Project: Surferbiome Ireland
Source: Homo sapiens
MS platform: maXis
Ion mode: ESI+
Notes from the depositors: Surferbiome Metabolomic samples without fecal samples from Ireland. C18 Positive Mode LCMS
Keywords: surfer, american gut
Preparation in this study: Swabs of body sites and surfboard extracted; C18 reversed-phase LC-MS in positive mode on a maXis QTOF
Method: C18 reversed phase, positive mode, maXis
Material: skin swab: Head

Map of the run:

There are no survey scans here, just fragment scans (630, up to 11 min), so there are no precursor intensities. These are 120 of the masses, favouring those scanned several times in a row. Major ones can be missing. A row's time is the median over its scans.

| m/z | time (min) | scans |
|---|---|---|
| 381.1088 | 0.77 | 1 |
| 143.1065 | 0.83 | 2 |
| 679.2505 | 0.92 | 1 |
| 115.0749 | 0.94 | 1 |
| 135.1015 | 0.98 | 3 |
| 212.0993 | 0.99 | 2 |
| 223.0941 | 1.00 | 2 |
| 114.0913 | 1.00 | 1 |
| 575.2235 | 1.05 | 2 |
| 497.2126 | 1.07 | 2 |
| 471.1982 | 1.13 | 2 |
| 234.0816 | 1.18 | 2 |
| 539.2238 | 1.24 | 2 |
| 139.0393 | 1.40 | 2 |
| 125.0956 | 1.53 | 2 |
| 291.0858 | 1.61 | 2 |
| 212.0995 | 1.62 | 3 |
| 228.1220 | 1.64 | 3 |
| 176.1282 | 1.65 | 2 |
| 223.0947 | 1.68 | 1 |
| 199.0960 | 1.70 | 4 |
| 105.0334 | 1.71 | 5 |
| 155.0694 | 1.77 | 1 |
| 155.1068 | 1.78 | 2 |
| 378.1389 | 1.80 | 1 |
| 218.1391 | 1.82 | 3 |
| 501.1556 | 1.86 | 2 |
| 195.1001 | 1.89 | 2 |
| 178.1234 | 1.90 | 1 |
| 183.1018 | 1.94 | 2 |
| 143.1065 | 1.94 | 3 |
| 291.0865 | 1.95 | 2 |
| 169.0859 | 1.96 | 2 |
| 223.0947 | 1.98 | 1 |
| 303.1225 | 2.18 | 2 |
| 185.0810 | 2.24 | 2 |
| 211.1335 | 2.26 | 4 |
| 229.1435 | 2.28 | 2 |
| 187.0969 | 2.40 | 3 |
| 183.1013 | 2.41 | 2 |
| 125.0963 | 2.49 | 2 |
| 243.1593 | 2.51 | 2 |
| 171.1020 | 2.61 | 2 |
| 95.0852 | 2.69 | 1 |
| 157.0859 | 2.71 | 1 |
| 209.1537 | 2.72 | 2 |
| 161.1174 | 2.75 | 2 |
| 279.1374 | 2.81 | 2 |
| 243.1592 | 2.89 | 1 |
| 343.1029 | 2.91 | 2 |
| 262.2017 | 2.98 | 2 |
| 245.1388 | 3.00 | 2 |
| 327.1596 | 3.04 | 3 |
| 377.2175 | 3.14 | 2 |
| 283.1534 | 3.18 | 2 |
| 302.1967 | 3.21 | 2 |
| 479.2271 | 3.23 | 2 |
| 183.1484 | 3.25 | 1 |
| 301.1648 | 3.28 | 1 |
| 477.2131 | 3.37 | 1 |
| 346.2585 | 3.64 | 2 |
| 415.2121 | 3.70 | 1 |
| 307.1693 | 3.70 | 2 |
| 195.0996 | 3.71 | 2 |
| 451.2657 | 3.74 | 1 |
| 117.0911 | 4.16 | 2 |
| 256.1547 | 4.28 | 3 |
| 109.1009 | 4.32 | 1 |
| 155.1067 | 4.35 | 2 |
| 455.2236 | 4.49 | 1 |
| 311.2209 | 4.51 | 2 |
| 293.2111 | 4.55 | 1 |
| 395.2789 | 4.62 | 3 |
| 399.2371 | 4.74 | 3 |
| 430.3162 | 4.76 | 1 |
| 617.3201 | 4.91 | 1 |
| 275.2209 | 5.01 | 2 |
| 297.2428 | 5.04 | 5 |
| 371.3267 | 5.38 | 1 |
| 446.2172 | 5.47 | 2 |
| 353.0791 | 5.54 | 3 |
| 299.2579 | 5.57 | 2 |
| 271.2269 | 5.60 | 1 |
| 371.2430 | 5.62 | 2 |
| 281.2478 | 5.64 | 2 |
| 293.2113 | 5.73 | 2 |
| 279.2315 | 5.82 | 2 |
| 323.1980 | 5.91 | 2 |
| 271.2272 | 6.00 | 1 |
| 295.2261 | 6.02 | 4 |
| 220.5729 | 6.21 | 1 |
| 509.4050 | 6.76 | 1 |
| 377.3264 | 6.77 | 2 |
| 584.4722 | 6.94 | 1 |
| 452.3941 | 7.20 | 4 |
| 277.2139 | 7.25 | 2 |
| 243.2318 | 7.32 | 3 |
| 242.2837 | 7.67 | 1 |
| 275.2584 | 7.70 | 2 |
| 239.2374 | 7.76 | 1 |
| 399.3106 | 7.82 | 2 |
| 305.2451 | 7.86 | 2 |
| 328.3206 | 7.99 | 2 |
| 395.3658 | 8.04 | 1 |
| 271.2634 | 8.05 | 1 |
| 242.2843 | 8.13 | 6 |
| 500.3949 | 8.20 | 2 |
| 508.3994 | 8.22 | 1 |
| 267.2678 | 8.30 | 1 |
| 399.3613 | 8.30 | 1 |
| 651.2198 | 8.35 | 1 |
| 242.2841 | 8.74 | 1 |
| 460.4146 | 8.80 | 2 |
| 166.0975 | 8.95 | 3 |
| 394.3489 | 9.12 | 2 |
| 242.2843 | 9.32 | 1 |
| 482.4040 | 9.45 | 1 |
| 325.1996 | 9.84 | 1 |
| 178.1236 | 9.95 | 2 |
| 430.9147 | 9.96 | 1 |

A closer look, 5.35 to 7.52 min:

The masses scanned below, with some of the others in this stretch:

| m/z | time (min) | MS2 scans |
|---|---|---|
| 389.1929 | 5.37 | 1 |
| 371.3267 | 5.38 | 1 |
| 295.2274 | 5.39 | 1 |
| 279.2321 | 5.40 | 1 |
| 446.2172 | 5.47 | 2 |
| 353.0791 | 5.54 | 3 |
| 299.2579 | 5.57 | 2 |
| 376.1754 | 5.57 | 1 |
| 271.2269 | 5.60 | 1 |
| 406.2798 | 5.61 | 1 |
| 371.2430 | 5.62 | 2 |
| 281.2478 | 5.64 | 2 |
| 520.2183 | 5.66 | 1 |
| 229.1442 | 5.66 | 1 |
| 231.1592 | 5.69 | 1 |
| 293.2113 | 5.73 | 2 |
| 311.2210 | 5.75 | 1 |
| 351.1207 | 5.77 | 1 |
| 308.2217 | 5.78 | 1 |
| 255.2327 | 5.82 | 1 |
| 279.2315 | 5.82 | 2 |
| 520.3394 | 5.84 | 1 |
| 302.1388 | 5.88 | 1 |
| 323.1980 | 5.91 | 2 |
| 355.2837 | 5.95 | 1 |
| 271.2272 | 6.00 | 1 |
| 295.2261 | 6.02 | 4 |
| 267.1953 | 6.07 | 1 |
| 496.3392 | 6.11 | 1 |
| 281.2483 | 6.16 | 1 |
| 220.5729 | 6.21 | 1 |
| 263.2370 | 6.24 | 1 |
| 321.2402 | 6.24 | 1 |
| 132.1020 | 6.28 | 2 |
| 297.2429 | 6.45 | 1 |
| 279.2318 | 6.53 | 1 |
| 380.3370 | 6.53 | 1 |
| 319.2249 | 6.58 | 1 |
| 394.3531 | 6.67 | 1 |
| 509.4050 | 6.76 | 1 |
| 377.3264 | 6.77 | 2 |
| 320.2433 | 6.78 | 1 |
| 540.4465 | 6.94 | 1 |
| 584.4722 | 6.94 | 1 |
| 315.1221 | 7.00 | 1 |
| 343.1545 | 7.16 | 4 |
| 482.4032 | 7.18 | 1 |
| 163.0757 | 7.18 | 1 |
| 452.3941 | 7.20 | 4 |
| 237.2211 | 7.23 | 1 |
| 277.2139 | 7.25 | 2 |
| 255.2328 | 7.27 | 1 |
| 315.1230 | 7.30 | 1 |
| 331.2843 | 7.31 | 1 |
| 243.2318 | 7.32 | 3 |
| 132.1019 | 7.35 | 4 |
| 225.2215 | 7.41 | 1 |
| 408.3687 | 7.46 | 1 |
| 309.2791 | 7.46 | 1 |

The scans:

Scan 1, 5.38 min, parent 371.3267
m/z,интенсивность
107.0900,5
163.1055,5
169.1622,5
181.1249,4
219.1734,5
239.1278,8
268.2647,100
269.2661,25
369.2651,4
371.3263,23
Best ion formula, uncertain: C21H43N2O3+. A better scan would help confirm this. Estimated probability 0.89.

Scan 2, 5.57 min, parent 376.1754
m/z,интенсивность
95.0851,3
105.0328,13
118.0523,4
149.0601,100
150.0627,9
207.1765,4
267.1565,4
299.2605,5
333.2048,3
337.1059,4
Tentatively Triethylene glycol dibenzoate, O=C(OCCOCCOCCOC(=O)c1ccccc1)c1ccccc1 or a related isomer (C20H22O6, [M+NH4]+). Estimated probability 0.57.
Ranked candidates for C20H22O6 [M+NH4]+:
  Triethylene glycol dibenzoate, O=C(OCCOCCOCCOC(=O)c1ccccc1)c1ccccc1: 43%
  not listed: 57%

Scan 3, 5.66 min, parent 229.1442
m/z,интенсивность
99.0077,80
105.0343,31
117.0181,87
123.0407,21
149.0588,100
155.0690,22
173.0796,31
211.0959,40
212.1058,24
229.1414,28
Best ion formula, uncertain: C12H21O4+.

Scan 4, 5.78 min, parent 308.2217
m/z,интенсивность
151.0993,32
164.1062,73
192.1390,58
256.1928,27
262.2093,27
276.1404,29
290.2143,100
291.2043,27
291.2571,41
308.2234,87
Best ion formula, uncertain: C18H30NO3+.

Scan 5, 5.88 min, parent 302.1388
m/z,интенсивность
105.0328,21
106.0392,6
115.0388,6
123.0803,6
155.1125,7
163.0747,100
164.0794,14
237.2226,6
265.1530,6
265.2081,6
Ion formula C17H20NO4+; adduct and structure open. Estimated probability 0.98.

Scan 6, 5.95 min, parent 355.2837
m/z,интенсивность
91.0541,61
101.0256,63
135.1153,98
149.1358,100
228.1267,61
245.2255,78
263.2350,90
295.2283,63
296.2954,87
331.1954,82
Best ion formula, uncertain: C21H39O4+. A better scan would help confirm this. Much of the strong signal is not assigned to this ion.

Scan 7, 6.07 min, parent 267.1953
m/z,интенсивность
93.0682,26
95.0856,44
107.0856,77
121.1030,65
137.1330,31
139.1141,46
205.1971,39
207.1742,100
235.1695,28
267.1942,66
Ion formula C16H27O3+; adduct and structure open. Much of the strong signal is not assigned to this ion.

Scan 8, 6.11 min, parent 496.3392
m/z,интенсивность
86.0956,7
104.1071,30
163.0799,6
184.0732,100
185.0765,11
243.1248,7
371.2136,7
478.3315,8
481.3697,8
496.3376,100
Fragments are those of a lysophosphatidylcholine. Mass fits LPC 16:0, C24H50NO7P, as [M+H]+.

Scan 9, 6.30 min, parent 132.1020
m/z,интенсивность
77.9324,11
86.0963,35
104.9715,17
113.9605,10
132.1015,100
C6H14NO2+; most likely C6H13NO2 as [M+H]+. No structure assigned.

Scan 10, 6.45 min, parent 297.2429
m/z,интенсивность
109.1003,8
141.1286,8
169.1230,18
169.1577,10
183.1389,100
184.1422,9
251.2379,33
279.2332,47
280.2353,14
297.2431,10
Peaks explained: 279.2332 C18H31O2+, 251.2379 C17H31O+, 183.1389 C11H19O2+. Ion formula C18H33O3+; adduct and structure open. Estimated probability 0.99.

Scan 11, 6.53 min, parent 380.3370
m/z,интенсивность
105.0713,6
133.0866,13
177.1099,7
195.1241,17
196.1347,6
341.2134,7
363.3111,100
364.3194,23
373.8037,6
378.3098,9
[M+NH4]+ of C20H42O5; probably 3,6,9,12-Tetraoxatetracosan-1-ol, CCCCCCCCCCCCOCCOCCOCCOCCO or a near isomer. Estimated probability 0.83.

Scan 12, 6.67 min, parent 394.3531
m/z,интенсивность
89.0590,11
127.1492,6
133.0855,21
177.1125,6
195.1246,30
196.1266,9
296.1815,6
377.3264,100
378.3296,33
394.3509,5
Assigned product ions: 377.3264 C21H45O5+, 127.1492 C9H19+. C21H48NO5+; most likely C21H44O5 as [M+NH4]+. No structure assigned. Estimated probability 0.96. Class: Organooxygen compounds.
Ranked candidates for C21H44O5 [M+NH4]+:
  2-[2-[2-(2-tridecoxyethoxy)ethoxy]ethoxy]ethanol, CCCCCCCCCCCCCOCCOCCOCCOCCO: 24%
  2-[2-[2-[2-(11-methyldodecoxy)ethoxy]ethoxy]ethoxy]ethanol, CC(C)CCCCCCCCCCOCCOCCOCCOCCO: 10%
  CCCCCCCCCC(C)CCOCCOCCOCCOCCO (in silico): 3%
  not listed: 63%

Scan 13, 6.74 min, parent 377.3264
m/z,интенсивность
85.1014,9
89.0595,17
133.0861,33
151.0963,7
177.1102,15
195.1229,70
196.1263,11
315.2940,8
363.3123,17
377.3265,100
C21H45O5+; most likely C21H44O5 as [M+H]+. No structure assigned. A better scan would help confirm this. Estimated probability 0.88.
Ranked candidates for C21H44O5 [M+H]+:
  2-[2-[2-(2-tridecoxyethoxy)ethoxy]ethoxy]ethanol, CCCCCCCCCCCCCOCCOCCOCCOCCO: 30%
  2-[2-[2-(2-tridecan-7-yloxyethoxy)ethoxy]ethoxy]ethanol, CCCCCCC(CCCCCC)OCCOCCOCCOCCO: 5%
  2-[2-[2-(2-tridecan-6-yloxyethoxy)ethoxy]ethoxy]ethanol, CCCCCCCC(CCCCC)OCCOCCOCCOCCO: 5%
  2-[2-[2-(2-tridecan-5-yloxyethoxy)ethoxy]ethoxy]ethanol, CCCCCCCCC(CCCC)OCCOCCOCCOCCO: 4%
  1-[2-[2-[2-(2-hexoxyethoxy)ethoxy]ethoxy]ethoxy]heptane, CCCCCCCOCCOCCOCCOCCOCCCCCC: 4%
  not listed: 52%

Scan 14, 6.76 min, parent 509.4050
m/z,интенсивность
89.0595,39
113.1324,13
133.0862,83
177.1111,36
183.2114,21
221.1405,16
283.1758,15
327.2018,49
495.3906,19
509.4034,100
Fragment formulas: 495.3906 C26H55O8+, 327.2018 C14H31O8+, 283.1758 C12H27O7+, 183.2114 C13H27+, 113.1324 C8H17+. C27H57O8+; most likely C27H56O8 as [M+H]+. No structure assigned. Estimated probability 0.85.
Ranked candidates for C27H56O8 [M+H]+:
  CCCCCCCCCCCCCOCCOCCOCCOCCOCCOCCOCCO: 27%
  CC(C)CCCCCCCCCCOCCOCCOCCOCCOCCOCCOCCO: 11%
  not listed: 62%

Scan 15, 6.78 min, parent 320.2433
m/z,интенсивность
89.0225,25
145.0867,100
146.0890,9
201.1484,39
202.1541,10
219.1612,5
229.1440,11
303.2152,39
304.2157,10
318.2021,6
Fragments: 303.2152 C16H31O5+, 201.1484 C11H21O3+, 145.0867 C7H13O3+, 89.0225 C3H5O3+. C16H34NO5+; most likely C16H30O5 as [M+NH4]+. No structure assigned. Estimated probability 0.95.

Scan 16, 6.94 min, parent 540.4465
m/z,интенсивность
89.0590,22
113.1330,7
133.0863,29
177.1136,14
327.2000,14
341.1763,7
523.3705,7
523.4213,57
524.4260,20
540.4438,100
Tentatively CCCCCCCCCCCCCCOCCOCCOCCOCCOCCOCCOCCO or a related isomer (C28H58O8, [M+NH4]+). A better scan would help confirm this. Estimated probability 0.62.

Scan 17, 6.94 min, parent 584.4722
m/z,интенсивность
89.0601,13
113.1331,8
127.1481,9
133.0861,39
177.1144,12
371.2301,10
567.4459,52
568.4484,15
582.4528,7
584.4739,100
Assigned product ions: 567.4459 C30H63O9+, 133.0861 C6H13O3+. Best ion formula, uncertain: C30H66NO9+. Estimated probability 0.74.

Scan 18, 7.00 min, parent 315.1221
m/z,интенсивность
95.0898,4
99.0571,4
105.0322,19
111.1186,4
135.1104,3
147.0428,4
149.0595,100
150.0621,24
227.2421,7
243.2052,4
C18H19O5+; most likely C18H18O5 as [M+H]+. No structure assigned. A better scan would help confirm this. Estimated probability 0.81.
Ranked candidates for C18H18O5 [M+H]+:
  Diethylene glycol dibenzoate, O=C(OCCOCCOC(=O)c1ccccc1)c1ccccc1: 28%
  not listed: 72%

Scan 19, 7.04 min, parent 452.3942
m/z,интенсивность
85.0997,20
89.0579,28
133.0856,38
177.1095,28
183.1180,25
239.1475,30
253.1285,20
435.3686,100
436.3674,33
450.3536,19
Fragment formulas: 435.3686 C24H51O6+, 239.1475 C10H23O6+. Tentatively CCCCCCCCCCCCCCOCCOCCOCCOCCOCCO or a related isomer (C24H50O6, [M+NH4]+).

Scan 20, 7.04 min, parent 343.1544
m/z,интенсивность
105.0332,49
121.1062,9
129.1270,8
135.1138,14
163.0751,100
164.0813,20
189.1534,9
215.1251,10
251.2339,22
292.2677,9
[M+H]+ of C20H22O5; probably Di(propylene glycol) dibenzoate, CC(COCC(C)OC(=O)c1ccccc1)OC(=O)c1ccccc1 or a near isomer. Estimated probability 0.74. Class: Benzene and substituted derivatives.
Ranked candidates for C20H22O5 [M+H]+:
  Di(propylene glycol) dibenzoate, CC(COCC(C)OC(=O)c1ccccc1)OC(=O)c1ccccc1: 43%
  3-(3-benzoyloxypropoxy)propyl benzoate, O=C(OCCCOCCCOC(=O)c1ccccc1)c1ccccc1: 9%
  2-(2-benzoyloxypropoxy)propyl benzoate, CC(COC(=O)c1ccccc1)OCC(C)OC(=O)c1ccccc1: 7%
  not listed: 41%

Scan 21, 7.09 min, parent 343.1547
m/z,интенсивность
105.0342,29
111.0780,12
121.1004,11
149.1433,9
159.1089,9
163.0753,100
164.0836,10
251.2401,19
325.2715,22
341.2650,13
Tentatively Di(propylene glycol) dibenzoate, CC(COCC(C)OC(=O)c1ccccc1)OC(=O)c1ccccc1 or a related isomer (C20H22O5, [M+H]+). Estimated probability 0.61.
Ranked candidates for C20H22O5 [M+H]+:
  Di(propylene glycol) dibenzoate, CC(COCC(C)OC(=O)c1ccccc1)OC(=O)c1ccccc1: 43%
  3-(3-benzoyloxypropoxy)propyl benzoate, O=C(OCCCOCCCOC(=O)c1ccccc1)c1ccccc1: 8%
  2-(2-benzoyloxypropoxy)propyl benzoate, CC(COC(=O)c1ccccc1)OCC(C)OC(=O)c1ccccc1: 6%
  not listed: 43%

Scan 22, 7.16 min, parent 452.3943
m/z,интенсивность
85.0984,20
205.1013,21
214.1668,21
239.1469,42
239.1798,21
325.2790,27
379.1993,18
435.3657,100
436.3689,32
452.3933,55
Best ion formula, uncertain: C24H54NO6+. A better scan would help confirm this.

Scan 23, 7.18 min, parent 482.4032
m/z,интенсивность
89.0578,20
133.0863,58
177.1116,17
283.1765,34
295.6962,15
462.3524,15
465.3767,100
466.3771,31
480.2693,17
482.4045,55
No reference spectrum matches. Formula: undetermined. Precursor loses NH3 to 465.3767. Low-mass fragments fit 133.0863 C6H13O3+.

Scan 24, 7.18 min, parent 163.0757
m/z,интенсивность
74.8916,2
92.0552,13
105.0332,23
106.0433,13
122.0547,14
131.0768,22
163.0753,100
Best ion formula, uncertain: C10H11O2+. Possibly formed in the source.

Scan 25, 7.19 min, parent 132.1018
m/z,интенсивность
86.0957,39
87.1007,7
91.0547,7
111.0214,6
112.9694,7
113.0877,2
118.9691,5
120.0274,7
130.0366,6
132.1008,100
Ion formula C6H14NO2+; adduct and structure open. A better scan would help confirm this.

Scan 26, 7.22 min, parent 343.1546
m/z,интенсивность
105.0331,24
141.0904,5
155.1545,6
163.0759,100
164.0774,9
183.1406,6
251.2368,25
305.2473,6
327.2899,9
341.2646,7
Fragment formulas: 163.0759 C10H11O2+, 141.0904 C8H13O2+, 105.0331 C7H5O+. [M+H]+ of C20H22O5; probably Di(propylene glycol) dibenzoate, CC(COCC(C)OC(=O)c1ccccc1)OC(=O)c1ccccc1 or a near isomer. Estimated probability 0.74. Class: Benzene and substituted derivatives.
Ranked candidates for C20H22O5 [M+H]+:
  Di(propylene glycol) dibenzoate, CC(COCC(C)OC(=O)c1ccccc1)OC(=O)c1ccccc1: 43%
  2-(2-benzoyloxypropoxy)propyl benzoate, CC(COC(=O)c1ccccc1)OCC(C)OC(=O)c1ccccc1: 5%
  3-(3-benzoyloxypropoxy)propyl benzoate, O=C(OCCCOCCCOC(=O)c1ccccc1)c1ccccc1: 4%
  not listed: 48%

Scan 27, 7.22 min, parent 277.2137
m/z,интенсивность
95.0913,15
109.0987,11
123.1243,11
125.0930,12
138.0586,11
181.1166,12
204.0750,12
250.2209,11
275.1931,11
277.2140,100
Ion formula C16H30NaO2+; adduct and structure open. This ion alone may not settle the call.

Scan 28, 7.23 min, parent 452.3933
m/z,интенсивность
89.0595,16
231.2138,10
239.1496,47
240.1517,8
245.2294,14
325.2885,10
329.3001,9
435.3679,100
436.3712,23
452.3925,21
Best ion formula, uncertain: C24H54NO6+. A better scan would help confirm this. Estimated probability 0.72.
Ranked candidates for C24H50O6 [M+NH4]+:
  CCCCCCCCCCCCCCOCCOCCOCCOCCOCCO: 24%
  not listed: 76%

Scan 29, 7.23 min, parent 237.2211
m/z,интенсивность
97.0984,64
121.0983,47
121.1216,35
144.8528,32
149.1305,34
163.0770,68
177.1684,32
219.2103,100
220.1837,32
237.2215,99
Best ion formula, uncertain: C16H29O+. Much of the strong signal is not assigned to this ion.

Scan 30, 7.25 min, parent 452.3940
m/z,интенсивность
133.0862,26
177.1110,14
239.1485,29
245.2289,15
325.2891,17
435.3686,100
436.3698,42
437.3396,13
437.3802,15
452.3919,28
Best ion formula, uncertain: C24H54NO6+. A better scan would help confirm this. Estimated probability 0.72.
Ranked candidates for C24H50O6 [M+NH4]+:
  CCCCCCCCCCCCCCOCCOCCOCCOCCOCCO: 24%
  not listed: 76%

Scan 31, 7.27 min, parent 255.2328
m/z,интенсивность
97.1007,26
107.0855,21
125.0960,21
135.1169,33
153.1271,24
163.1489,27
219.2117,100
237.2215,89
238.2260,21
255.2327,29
Ion formula C16H31O2+; adduct and structure open. Estimated probability 1.00.

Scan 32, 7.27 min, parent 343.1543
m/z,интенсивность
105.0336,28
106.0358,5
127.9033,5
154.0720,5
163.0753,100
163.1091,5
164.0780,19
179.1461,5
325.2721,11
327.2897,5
[M+H]+ of C20H22O5; probably Di(propylene glycol) dibenzoate, CC(COCC(C)OC(=O)c1ccccc1)OC(=O)c1ccccc1 or a near isomer. Estimated probability 0.74.
Ranked candidates for C20H22O5 [M+H]+:
  Di(propylene glycol) dibenzoate, CC(COCC(C)OC(=O)c1ccccc1)OC(=O)c1ccccc1: 43%
  2-(2-benzoyloxypropoxy)propyl benzoate, CC(COC(=O)c1ccccc1)OCC(C)OC(=O)c1ccccc1: 7%
  3-(3-benzoyloxypropoxy)propyl benzoate, O=C(OCCCOCCCOC(=O)c1ccccc1)c1ccccc1: 5%
  not listed: 45%

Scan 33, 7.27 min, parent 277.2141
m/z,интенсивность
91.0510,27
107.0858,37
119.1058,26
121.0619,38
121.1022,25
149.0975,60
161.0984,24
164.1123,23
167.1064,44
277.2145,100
Ion formula C16H30NaO2+; adduct and structure open. This ion alone may not settle the call.

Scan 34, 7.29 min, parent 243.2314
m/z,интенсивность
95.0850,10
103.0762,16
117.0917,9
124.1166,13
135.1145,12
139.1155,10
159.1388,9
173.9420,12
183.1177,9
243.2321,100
Best ion formula, uncertain: C15H31O2+.

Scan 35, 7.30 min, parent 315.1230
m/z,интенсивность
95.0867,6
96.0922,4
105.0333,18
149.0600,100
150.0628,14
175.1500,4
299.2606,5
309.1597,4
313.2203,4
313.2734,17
Fragment formulas: 149.0600 C9H9O2+, 105.0333 C7H5O+. C18H19O5+; most likely C18H18O5 as [M+H]+. No structure assigned. Estimated probability 0.83.
Ranked candidates for C18H18O5 [M+H]+:
  Diethylene glycol dibenzoate, O=C(OCCOCCOC(=O)c1ccccc1)c1ccccc1: 41%
  not listed: 59%

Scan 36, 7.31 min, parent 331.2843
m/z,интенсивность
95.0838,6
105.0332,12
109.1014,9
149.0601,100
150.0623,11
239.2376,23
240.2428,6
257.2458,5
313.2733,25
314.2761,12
Ion formula C19H39O4+; adduct and structure open.

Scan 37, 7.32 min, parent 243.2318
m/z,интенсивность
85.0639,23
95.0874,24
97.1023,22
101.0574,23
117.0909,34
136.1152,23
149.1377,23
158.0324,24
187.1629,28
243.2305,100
Peaks explained: 117.0909 C6H13O2+, 85.0639 C5H9O+. Best ion formula, uncertain: C15H31O2+.

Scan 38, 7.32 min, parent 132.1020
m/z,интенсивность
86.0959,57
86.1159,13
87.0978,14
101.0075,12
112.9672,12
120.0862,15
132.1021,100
C6H14NO2+; most likely C6H13NO2 as [M+H]+. No structure assigned.

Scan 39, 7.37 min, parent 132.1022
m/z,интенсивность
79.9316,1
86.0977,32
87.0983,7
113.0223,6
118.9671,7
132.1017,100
Ion formula C6H14NO2+; adduct and structure open. A better scan would help confirm this.

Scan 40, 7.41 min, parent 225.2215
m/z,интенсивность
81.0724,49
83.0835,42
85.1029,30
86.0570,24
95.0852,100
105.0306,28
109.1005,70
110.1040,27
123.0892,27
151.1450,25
Assigned ions: 109.1005 C8H13+, 95.0852 C7H11+. C15H29O+; most likely C15H28O as [M+H]+. No structure assigned. Much of the strong signal is not assigned to this ion.

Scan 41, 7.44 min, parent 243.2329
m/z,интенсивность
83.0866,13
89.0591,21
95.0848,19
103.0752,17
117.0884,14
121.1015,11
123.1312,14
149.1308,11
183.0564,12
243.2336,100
Assigned product ions: 103.0752 C5H11O2+, 95.0848 C7H11+. C15H31O2+; most likely C15H30O2 as [M+H]+. No structure assigned.

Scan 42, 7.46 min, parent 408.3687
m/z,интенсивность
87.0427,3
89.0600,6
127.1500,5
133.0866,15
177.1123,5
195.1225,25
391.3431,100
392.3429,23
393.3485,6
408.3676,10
Best ion formula, uncertain: C22H50NO5+. A better scan would help confirm this. Estimated probability 0.72.
Ranked candidates for C22H46O5 [M+NH4]+:
  2-[2-[2-(2-tetradecoxyethoxy)ethoxy]ethoxy]ethanol, CCCCCCCCCCCCCCOCCOCCOCCOCCO: 27%
  not listed: 73%

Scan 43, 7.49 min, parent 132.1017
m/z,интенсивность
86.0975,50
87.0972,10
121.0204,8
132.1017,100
Ion formula C6H14NO2+; adduct and structure open. A better scan would help confirm this.

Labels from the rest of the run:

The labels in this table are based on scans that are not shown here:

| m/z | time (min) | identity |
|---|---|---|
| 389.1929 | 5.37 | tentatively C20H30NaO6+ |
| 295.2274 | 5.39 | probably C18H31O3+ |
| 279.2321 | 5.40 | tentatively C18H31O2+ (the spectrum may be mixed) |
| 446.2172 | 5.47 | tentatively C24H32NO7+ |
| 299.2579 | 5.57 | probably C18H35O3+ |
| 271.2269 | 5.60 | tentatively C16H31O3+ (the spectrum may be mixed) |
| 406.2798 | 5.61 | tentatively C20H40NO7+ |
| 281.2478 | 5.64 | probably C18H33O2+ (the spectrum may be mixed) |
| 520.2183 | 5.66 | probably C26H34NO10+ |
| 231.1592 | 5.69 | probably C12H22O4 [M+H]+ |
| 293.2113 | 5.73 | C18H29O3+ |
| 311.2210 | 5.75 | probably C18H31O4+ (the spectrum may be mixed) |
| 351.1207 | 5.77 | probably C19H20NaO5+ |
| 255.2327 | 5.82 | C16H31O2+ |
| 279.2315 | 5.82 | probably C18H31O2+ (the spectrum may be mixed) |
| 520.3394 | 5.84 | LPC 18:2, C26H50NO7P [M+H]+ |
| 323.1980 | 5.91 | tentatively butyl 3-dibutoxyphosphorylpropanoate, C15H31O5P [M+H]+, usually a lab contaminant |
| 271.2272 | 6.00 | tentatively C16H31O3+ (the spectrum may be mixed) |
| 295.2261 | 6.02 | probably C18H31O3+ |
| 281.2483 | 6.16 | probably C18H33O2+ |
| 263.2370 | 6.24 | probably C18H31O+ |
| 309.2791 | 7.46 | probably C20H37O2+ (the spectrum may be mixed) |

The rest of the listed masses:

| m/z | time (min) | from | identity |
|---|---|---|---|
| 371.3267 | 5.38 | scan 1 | tentatively C21H43N2O3+ |
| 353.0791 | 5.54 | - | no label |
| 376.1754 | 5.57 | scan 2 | tentatively Triethylene glycol dibenzoate or an isomer, C20H22O6 [M+NH4]+, usually a lab contaminant |
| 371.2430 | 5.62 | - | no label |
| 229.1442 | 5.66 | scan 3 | tentatively C12H21O4+ |
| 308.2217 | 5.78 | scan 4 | tentatively C18H30NO3+ |
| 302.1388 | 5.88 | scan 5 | C17H20NO4+ |
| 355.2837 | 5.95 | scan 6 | tentatively C21H39O4+ (the spectrum may be mixed) |
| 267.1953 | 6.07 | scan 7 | probably C16H27O3+ (the spectrum may be mixed) |
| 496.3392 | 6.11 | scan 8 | LPC 16:0, C24H50NO7P [M+H]+ |
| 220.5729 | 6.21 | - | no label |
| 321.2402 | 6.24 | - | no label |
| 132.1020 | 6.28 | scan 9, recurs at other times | probably C6H13NO2 [M+H]+ (perhaps background, or a peak's tail) |
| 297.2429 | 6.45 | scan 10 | C18H33O3+ |
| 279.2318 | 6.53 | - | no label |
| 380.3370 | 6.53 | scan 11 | likely 3,6,9,12-Tetraoxatetracosan-1-ol or an isomer, C20H42O5 [M+NH4]+, usually a lab contaminant |
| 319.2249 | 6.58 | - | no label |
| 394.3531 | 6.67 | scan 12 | probably C21H44O5 [M+NH4]+ |
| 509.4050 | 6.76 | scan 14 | probably C27H56O8 [M+H]+ |
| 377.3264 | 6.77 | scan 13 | probably C21H44O5 [M+H]+ |
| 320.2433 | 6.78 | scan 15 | probably C16H30O5 [M+NH4]+ |
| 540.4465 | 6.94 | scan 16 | tentatively CCCCCCCCCCCCCCOCCOCCOCCOCCOCCOCCOCCO or an isomer, C28H58O8 [M+NH4]+, usually a lab contaminant |
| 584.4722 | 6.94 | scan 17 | tentatively C30H66NO9+ |
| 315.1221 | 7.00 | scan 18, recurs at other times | probably C18H18O5 [M+H]+ (perhaps background, or a peak's tail) |
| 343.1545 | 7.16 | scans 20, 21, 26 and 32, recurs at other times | likely Di(propylene glycol) dibenzoate or an isomer, C20H22O5 [M+H]+, usually a lab contaminant (perhaps background, or a peak's tail) |
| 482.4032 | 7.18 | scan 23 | no label |
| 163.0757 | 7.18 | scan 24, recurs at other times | tentatively C10H11O2+ (perhaps background, or a peak's tail) |
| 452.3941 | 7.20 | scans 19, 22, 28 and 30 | tentatively CCCCCCCCCCCCCCOCCOCCOCCOCCOCCO or an isomer, C24H50O6 [M+NH4]+, usually a lab contaminant |
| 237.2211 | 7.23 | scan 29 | tentatively C16H29O+ (the spectrum may be mixed) |
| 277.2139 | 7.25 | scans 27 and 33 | probably C16H30NaO2+ |
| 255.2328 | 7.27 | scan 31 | C16H31O2+ |
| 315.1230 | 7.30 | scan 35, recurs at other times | probably C18H18O5 [M+H]+ (perhaps background, or a peak's tail) |
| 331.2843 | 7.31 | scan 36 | probably C19H39O4+ |
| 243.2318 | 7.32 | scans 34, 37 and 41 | probably C15H30O2 [M+H]+ |
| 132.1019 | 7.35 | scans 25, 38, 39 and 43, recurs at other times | probably C6H13NO2 [M+H]+ (perhaps background, or a peak's tail) |
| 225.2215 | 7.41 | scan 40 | probably C15H28O [M+H]+ (the spectrum may be mixed) |
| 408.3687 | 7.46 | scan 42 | tentatively C22H50NO5+ |